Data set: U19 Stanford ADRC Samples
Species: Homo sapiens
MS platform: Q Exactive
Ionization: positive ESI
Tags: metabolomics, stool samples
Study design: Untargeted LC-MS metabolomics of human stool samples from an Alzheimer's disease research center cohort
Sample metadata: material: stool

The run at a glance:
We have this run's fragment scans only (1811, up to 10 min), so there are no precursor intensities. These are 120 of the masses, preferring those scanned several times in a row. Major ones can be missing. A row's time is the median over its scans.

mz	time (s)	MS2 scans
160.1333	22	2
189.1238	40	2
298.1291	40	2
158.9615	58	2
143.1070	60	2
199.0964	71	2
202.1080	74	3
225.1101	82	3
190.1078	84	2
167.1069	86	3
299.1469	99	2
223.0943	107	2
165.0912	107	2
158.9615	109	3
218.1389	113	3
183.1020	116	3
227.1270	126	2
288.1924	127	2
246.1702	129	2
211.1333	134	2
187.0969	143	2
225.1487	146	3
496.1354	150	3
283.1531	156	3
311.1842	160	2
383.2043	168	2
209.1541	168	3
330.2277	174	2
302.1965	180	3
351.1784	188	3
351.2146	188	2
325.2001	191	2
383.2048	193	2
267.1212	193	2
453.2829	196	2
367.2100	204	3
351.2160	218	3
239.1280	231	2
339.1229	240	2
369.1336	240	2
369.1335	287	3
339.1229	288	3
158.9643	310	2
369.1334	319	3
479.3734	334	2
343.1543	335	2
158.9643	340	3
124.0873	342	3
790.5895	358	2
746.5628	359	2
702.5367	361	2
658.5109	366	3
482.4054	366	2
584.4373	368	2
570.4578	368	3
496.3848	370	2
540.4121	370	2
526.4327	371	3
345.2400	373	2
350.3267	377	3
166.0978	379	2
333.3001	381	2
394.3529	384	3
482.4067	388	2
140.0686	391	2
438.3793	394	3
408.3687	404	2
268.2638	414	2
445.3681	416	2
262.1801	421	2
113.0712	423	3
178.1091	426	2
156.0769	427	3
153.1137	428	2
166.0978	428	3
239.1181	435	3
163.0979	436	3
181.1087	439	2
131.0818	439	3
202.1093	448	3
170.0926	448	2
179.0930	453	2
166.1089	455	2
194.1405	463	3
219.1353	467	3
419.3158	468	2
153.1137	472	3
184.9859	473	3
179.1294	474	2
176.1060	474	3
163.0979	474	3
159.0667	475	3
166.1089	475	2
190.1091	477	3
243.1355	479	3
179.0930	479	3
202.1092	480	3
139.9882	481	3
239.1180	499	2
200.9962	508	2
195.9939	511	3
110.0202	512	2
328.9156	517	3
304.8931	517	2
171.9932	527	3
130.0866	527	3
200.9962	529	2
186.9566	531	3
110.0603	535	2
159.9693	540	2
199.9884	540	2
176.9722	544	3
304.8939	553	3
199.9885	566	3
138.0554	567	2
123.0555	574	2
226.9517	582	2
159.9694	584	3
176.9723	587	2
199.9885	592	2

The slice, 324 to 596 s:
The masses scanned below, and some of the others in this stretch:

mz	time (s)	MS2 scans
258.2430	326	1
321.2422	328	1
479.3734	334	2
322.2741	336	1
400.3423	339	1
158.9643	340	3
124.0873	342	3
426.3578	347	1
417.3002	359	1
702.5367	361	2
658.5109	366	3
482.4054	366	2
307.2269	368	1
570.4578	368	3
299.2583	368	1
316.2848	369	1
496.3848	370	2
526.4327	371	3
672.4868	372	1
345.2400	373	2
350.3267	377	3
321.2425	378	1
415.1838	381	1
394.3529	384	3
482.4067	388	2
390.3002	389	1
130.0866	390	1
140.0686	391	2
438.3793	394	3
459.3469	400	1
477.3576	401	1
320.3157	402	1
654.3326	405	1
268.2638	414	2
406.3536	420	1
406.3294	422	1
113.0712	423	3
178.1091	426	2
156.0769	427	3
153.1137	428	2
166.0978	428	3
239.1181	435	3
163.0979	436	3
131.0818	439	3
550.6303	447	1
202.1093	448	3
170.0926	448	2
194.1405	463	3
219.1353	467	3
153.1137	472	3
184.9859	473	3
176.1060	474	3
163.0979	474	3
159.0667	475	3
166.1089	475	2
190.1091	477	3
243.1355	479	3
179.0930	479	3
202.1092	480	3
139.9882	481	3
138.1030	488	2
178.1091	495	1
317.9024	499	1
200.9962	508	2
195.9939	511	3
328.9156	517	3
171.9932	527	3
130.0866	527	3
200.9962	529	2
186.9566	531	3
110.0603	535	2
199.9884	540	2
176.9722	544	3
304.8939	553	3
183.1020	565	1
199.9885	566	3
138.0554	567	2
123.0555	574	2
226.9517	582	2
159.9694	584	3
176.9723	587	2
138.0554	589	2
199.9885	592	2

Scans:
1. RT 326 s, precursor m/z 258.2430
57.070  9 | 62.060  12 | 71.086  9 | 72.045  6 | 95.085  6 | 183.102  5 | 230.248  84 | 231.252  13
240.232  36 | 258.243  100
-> Ion C15H32NO2+, likely [M+H]+ of C15H31NO2; structure open. Confidence 0.90.
Chance of each structure for C15H31NO2 [M+H]+:
CCCCCCCCCCCCN(C=O)CCO (in silico) (0.20)
something else (0.80)
Fragment ions:
258.243 C15H32NO2+ (precursor)
240.232 C15H30NO+ (H2O lost)
230.248 C14H32NO+ (CO lost)
95.085 C7H11+
72.045 C3H6NO+ (C12H26O lost)
71.086 C5H11+ (C10H21NO2 lost)
62.060 C2H8NO+ (C13H24O lost)
57.070 C4H9+

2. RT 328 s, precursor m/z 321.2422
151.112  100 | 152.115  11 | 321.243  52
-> The ion is C20H33O3+. Confidence 0.99.
Fragment ions:
321.243 C20H33O3+ (precursor)
151.112 C10H15O+ (C10H18O2 lost)

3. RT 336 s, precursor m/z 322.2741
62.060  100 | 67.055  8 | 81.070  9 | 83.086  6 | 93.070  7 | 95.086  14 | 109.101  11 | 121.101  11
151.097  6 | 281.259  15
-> Level 3: NAE 18:3 | C20H35NO2 | [M+H]+. Double-bond position and branching are not determined.
Fragment ions:
121.101 C9H13+
109.101 C8H13+
95.086 C7H11+
93.070 C7H9+
83.086 C6H11+
81.070 C6H9+
67.055 C5H7+
62.060 C2H8NO+

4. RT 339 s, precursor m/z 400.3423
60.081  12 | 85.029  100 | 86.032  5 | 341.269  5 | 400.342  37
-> The ion is C23H46NO4+. Confidence 1.00. Class: Fatty Acyls.
Fragment ions:
400.342 C23H46NO4+ (precursor)
341.269 C20H37O4+ (C3H9N lost)
85.029 C4H5O2+
60.081 C3H10N+

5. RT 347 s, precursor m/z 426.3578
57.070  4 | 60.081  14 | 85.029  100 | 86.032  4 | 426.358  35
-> The ion is C25H48NO4+. Confidence 1.00. Class: Fatty Acyls.
Fragment ions:
426.358 C25H48NO4+ (precursor)
85.029 C4H5O2+
60.081 C3H10N+
57.070 C4H9+

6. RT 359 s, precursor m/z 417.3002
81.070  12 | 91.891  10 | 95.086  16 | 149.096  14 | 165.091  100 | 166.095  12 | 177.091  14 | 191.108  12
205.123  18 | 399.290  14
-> The ion is C26H41O4+. Confidence 0.99.
Fragment ions:
399.290 C26H39O3+ (H2O lost)
205.123 C13H17O2+
191.108 C12H15O2+
177.091 C11H13O2+
165.091 C10H13O2+
149.096 C10H13O+
95.086 C7H11+
81.070 C6H9+

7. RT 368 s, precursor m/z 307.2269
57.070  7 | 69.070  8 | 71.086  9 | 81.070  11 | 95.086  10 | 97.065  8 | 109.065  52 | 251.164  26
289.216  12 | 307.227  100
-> The ion is C19H31O3+. Confidence 1.00.
Fragment ions:
307.227 C19H31O3+ (precursor)
289.216 C19H29O2+ (H2O lost)
251.164 C15H23O3+ (C4H8 lost)
109.065 C7H9O+ (C12H22O2 lost)
97.065 C6H9O+
95.086 C7H11+
81.070 C6H9+
71.086 C5H11+
69.070 C5H9+
57.070 C4H9+

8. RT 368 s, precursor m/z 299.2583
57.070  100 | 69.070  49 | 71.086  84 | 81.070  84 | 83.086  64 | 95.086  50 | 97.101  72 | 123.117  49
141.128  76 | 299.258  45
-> The ion is C18H35O3+. Confidence 1.00. Class: Fatty Acyls.
Fragment ions:
299.258 C18H35O3+ (precursor)
141.128 C9H17O+ (C9H18O2 lost)
123.117 C9H15+ (C9H20O3 lost)
97.101 C7H13+
95.086 C7H11+
83.086 C6H11+
81.070 C6H9+
71.086 C5H11+
69.070 C5H9+
57.070 C4H9+

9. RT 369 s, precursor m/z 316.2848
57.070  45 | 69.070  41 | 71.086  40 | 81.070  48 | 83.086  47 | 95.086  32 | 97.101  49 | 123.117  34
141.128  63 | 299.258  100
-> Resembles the [M+NH4]+ spectrum of Neodihydroprotolichesterinic acid (CC1C(=O)OC(CCCCCCCCCC(C)(C)C)C1C(=O)O, m/z 344.2795); the precursor differs by -CO. Formula C18H34O3, [M+NH4]+. The scaffold is a hypothesis.
Fragment ions:
299.258 C18H35O3+ (NH3 lost)
123.117 C9H15+
97.101 C7H13+
95.086 C7H11+
83.086 C6H11+
81.070 C6H9+
71.086 C5H11+
69.070 C5H9+
57.070 C4H9+

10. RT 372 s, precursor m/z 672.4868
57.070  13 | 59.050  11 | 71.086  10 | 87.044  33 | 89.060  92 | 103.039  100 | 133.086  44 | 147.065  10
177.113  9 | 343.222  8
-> Ion C33H70NO12+, likely [M+NH4]+ of C33H66O12; structure open. Confidence 0.98. Class: Carboxylic acids and derivatives.
Fragment ions:
177.113 C8H17O4+
147.065 C6H11O4+
133.086 C6H13O3+
103.039 C4H7O3+
89.060 C4H9O2+
87.044 C4H7O2+
71.086 C5H11+
59.050 C3H7O+
57.070 C4H9+

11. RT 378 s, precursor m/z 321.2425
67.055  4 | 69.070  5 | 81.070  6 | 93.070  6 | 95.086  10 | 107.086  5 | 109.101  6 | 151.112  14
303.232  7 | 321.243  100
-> The ion is C20H33O3+. Confidence 1.00.
Fragment ions:
321.243 C20H33O3+ (precursor)
303.232 C20H31O2+ (H2O lost)
151.112 C10H15O+ (C10H18O2 lost)
109.101 C8H13+
107.086 C8H11+
95.086 C7H11+
93.070 C7H9+
81.070 C6H9+
69.070 C5H9+
67.055 C5H7+

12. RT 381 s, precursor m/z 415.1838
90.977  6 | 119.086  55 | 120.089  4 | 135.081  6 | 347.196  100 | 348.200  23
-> Fragments with one fitting formula: 135.081 C9H11O+, 119.086 C9H11+.

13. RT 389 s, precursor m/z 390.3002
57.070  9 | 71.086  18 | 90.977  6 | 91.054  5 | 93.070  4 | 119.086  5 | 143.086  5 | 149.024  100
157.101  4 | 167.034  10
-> Tentative composition C24H40NO3+. Confidence 0.52. Class: Benzene and substituted derivatives.
Fragment ions:
157.101 C12H13+
149.024 C8H5O3+
143.086 C11H11+
119.086 C9H11+
93.070 C7H9+
91.054 C7H7+
71.086 C5H11+
57.070 C4H9+

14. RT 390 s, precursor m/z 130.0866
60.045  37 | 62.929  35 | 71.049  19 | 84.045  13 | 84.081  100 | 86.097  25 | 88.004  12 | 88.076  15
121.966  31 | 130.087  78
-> Ion C6H12NO2+, likely [M+H]+ of C6H11NO2; structure open. Confidence 0.95.
Fragment ions:
130.087 C6H12NO2+ (precursor)
88.076 C4H10NO+ (C2H2O lost)
86.097 C5H12N+ (CO2 lost)
84.081 C5H10N+ (CH2O2 lost)
84.045 C4H6NO+ (C2H6O lost)
71.049 C4H7O+ (C2H5NO lost)
60.045 C2H6NO+ (C4H6O lost)

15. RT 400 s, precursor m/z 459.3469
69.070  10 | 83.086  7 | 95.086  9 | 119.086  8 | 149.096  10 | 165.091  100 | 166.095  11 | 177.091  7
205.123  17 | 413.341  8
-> The ion is C29H47O4+. Confidence 1.00. Class: Prenol lipids.
Fragment ions:
413.341 C28H45O2+ (CH2O2 lost)
205.123 C13H17O2+
177.091 C11H13O2+
165.091 C10H13O2+
149.096 C10H13O+
119.086 C9H11+
95.086 C7H11+
83.086 C6H11+
69.070 C5H9+

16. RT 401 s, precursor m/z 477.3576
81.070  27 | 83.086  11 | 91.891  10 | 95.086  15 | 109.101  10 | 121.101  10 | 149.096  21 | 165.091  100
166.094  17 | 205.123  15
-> Ion C29H49O5+, likely [M+H]+ of C29H48O5; structure open. Confidence 0.81. Class: Prenol lipids.
Fragment ions:
205.123 C13H17O2+
165.091 C10H13O2+
149.096 C10H13O+
121.101 C9H13+
109.101 C8H13+
95.086 C7H11+
83.086 C6H11+
81.070 C6H9+

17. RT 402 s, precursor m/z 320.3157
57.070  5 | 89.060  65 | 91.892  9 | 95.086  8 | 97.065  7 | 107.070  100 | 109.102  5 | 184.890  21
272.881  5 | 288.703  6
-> Tentative composition C18H42NO3+. Confidence 0.70.
Chance of each structure for C18H38O3 [M+NH4]+:
2-(2-tetradecoxyethoxy)ethanol, CCCCCCCCCCCCCCOCCOCCO (0.51)
something else (0.49)
Fragment ions:
109.102 C8H13+
107.070 C4H11O3+
97.065 C6H9O+
95.086 C7H11+
57.070 C4H9+

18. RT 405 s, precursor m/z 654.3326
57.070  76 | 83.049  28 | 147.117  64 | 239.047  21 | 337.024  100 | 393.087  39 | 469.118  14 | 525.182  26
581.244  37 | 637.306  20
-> Ion C33H54NO8P2+, likely [M+NH4]+ of C33H50O8P2; structure open. Confidence 0.76.
Chance of each structure for C33H50O8P2 [M+NH4]+:
CC(C)(C)c1ccc(OP2(=O)OCC3(CO2)COP(=O)(Oc2ccc(C(C)(C)C)cc2C(C)(C)C)OC3)c(C(C)(C)C)c1 (0.39)
something else (0.61)
Fragment ions:
637.306 C33H51O8P2+ (NH3 lost)
581.244 C29H43O8P2+ (C4H11N lost)
525.182 C25H35O8P2+ (C8H19N lost)
469.118 C21H27O8P2+ (C12H27N lost)
393.087 C15H23O8P2+
337.024 C11H15O8P2+
239.047 C11H12O4P+
147.117 C11H15+
83.049 C5H7O+
57.070 C4H9+

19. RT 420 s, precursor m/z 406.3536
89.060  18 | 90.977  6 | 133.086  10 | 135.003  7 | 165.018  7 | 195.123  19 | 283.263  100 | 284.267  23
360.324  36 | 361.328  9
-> Tentative composition C22H48NO5+. This spectrum alone may not be enough to confirm it. Much of the strong signal is not assigned to this ion.

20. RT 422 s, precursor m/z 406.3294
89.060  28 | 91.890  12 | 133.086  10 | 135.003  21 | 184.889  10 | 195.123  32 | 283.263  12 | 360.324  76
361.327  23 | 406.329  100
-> Ion C23H45NNaO3+, likely [M+Na]+ of C23H45NO3; structure open. Another ion of the same compound would help confirm this. Confidence 0.92.
Fragment ions:
406.329 C23H45NNaO3+ (precursor)
360.324 C22H43NNaO+ (CH2O2 lost)
283.263 C18H35O2+ (C5H10NNaO lost)

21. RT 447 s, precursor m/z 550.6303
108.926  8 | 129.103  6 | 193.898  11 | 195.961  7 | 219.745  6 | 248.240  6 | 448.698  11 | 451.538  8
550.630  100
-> Reads as inorganic or metal-containing ion. Confidence 0.65.

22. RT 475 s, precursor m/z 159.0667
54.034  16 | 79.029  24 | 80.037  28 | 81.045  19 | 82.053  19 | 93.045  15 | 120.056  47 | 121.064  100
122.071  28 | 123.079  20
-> The ion is best explained as C8H7N4+.
Fragment ions:
120.056 C6H6N3+ (C2HN lost)
93.045 C5H5N2+ (C3H2N2 lost)
81.045 C4H5N2+ (C4H2N2 lost)
80.037 C4H4N2+•
79.029 C4H3N2+ (C4H4N2 lost)
54.034 C3H4N+ (C5H3N3 lost)

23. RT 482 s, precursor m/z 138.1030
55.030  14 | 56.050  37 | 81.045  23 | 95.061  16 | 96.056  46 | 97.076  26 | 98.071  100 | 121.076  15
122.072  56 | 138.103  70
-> The ion is C7H12N3+. Confidence 0.96.
Fragment ions:
138.103 C7H12N3+ (precursor)
122.072 C6H8N3+ (CH4 lost)
121.076 C7H9N2+ (NH3 lost)
98.071 C4H8N3+ (C3H4 lost)
97.076 C5H9N2+ (C2H3N lost)
96.056 C4H6N3+ (C3H6 lost)
95.061 C5H7N2+ (C2H5N lost)
81.045 C4H5N2+ (C3H7N lost)
56.050 C3H6N+ (C4H6N2 lost)
55.030 C2H3N2+ (C5H9N lost)

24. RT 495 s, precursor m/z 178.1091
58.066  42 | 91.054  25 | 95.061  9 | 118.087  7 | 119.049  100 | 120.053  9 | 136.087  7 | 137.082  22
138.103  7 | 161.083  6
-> Ion C8H12N5+, likely [M+H]+ of C8H11N5; structure open.

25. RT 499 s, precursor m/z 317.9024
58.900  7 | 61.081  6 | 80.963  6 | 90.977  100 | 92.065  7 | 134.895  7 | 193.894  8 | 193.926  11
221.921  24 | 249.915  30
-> Reads as inorganic or metal-containing ion. Confidence 0.80.

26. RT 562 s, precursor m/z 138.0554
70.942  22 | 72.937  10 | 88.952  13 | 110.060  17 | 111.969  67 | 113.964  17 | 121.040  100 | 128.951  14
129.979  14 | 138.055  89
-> Tentative composition C7H8NO2+. Much of the strong signal is not assigned to this ion.

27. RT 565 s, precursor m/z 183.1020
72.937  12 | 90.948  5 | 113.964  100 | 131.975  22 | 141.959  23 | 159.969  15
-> Reads as inorganic or metal-containing ion. Confidence 0.80.

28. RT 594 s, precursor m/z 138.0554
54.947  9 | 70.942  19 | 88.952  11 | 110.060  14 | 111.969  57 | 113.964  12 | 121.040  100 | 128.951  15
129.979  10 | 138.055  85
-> Tentative composition C7H8NO2+. Much of the strong signal is not assigned to this ion.

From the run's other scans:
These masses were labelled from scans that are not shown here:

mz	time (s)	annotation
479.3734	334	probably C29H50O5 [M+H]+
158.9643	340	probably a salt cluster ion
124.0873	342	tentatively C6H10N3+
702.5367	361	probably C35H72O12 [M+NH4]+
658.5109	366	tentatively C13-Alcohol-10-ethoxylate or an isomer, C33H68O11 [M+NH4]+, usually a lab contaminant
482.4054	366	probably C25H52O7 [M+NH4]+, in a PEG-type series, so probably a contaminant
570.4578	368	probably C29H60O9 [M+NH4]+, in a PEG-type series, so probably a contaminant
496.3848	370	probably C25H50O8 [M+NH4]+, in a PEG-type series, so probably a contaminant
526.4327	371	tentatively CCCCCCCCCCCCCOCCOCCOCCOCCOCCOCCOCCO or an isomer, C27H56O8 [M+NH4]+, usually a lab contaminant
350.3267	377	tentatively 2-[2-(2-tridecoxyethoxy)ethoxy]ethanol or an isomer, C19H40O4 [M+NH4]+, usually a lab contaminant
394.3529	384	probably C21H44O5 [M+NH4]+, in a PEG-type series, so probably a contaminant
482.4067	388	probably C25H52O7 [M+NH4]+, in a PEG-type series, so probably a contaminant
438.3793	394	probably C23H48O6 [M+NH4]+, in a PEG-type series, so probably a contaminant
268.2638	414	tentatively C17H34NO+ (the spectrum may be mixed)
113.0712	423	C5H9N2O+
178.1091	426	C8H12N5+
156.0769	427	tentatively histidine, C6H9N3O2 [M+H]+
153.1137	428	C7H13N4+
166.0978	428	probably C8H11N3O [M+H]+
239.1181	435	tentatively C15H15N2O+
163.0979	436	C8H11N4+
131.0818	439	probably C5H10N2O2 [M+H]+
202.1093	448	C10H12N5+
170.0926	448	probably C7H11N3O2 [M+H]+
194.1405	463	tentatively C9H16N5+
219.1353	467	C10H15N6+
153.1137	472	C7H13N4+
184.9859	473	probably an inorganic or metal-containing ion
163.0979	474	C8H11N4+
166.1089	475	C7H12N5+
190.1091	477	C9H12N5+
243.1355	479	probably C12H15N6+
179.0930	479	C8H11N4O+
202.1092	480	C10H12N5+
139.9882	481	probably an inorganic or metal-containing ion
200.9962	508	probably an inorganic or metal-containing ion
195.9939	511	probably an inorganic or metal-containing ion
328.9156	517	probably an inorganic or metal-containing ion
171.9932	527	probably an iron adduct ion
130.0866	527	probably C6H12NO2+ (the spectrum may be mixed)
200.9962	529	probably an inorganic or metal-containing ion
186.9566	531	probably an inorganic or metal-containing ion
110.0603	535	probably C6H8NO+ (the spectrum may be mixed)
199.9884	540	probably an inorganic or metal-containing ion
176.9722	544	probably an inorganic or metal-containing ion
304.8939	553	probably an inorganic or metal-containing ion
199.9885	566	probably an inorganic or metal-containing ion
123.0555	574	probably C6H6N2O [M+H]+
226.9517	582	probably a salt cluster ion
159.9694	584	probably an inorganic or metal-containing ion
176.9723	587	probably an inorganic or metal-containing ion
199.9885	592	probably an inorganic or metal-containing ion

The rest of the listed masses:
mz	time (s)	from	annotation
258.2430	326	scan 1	probably C15H31NO2 [M+H]+
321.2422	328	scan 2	C20H33O3+
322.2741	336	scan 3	NAE 18:3, C20H35NO2 [M+H]+
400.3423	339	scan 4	C23H46NO4+
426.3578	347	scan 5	C25H48NO4+
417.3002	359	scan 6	C26H41O4+
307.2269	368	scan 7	C19H31O3+
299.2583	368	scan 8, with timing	probably [M+H]+ of the molecule that gives 316.2848 (C18H34O3)
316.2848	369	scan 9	probably C18H34O3 [M+NH4]+
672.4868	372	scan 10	probably C33H66O12 [M+NH4]+
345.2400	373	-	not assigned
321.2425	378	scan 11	C20H33O3+
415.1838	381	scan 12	not assigned
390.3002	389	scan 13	tentatively C24H40NO3+
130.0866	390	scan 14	probably C6H11NO2 [M+H]+
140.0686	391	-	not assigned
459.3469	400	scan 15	C29H47O4+
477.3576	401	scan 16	probably C29H48O5 [M+H]+
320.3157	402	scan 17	tentatively C18H42NO3+, in a PEG-type series, so probably a contaminant
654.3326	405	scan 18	probably C33H50O8P2 [M+NH4]+
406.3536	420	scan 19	tentatively C22H48NO5+ (the spectrum may be mixed)
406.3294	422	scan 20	probably C23H45NO3 [M+Na]+
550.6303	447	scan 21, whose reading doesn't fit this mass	not assigned
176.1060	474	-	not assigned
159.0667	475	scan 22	C8H7N4+
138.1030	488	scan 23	C7H12N3+
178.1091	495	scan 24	probably C8H11N5 [M+H]+
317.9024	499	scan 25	probably an inorganic or metal-containing ion
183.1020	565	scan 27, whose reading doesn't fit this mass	not assigned
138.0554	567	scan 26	tentatively C7H8NO2+ (the spectrum may be mixed)
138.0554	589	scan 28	tentatively C7H8NO2+ (the spectrum may be mixed)

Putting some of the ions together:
- At 369 s, 2 masses probably come from one molecule, C18H34O3: 316.2848 [M+NH4]+ and 299.2583 [M+H]+.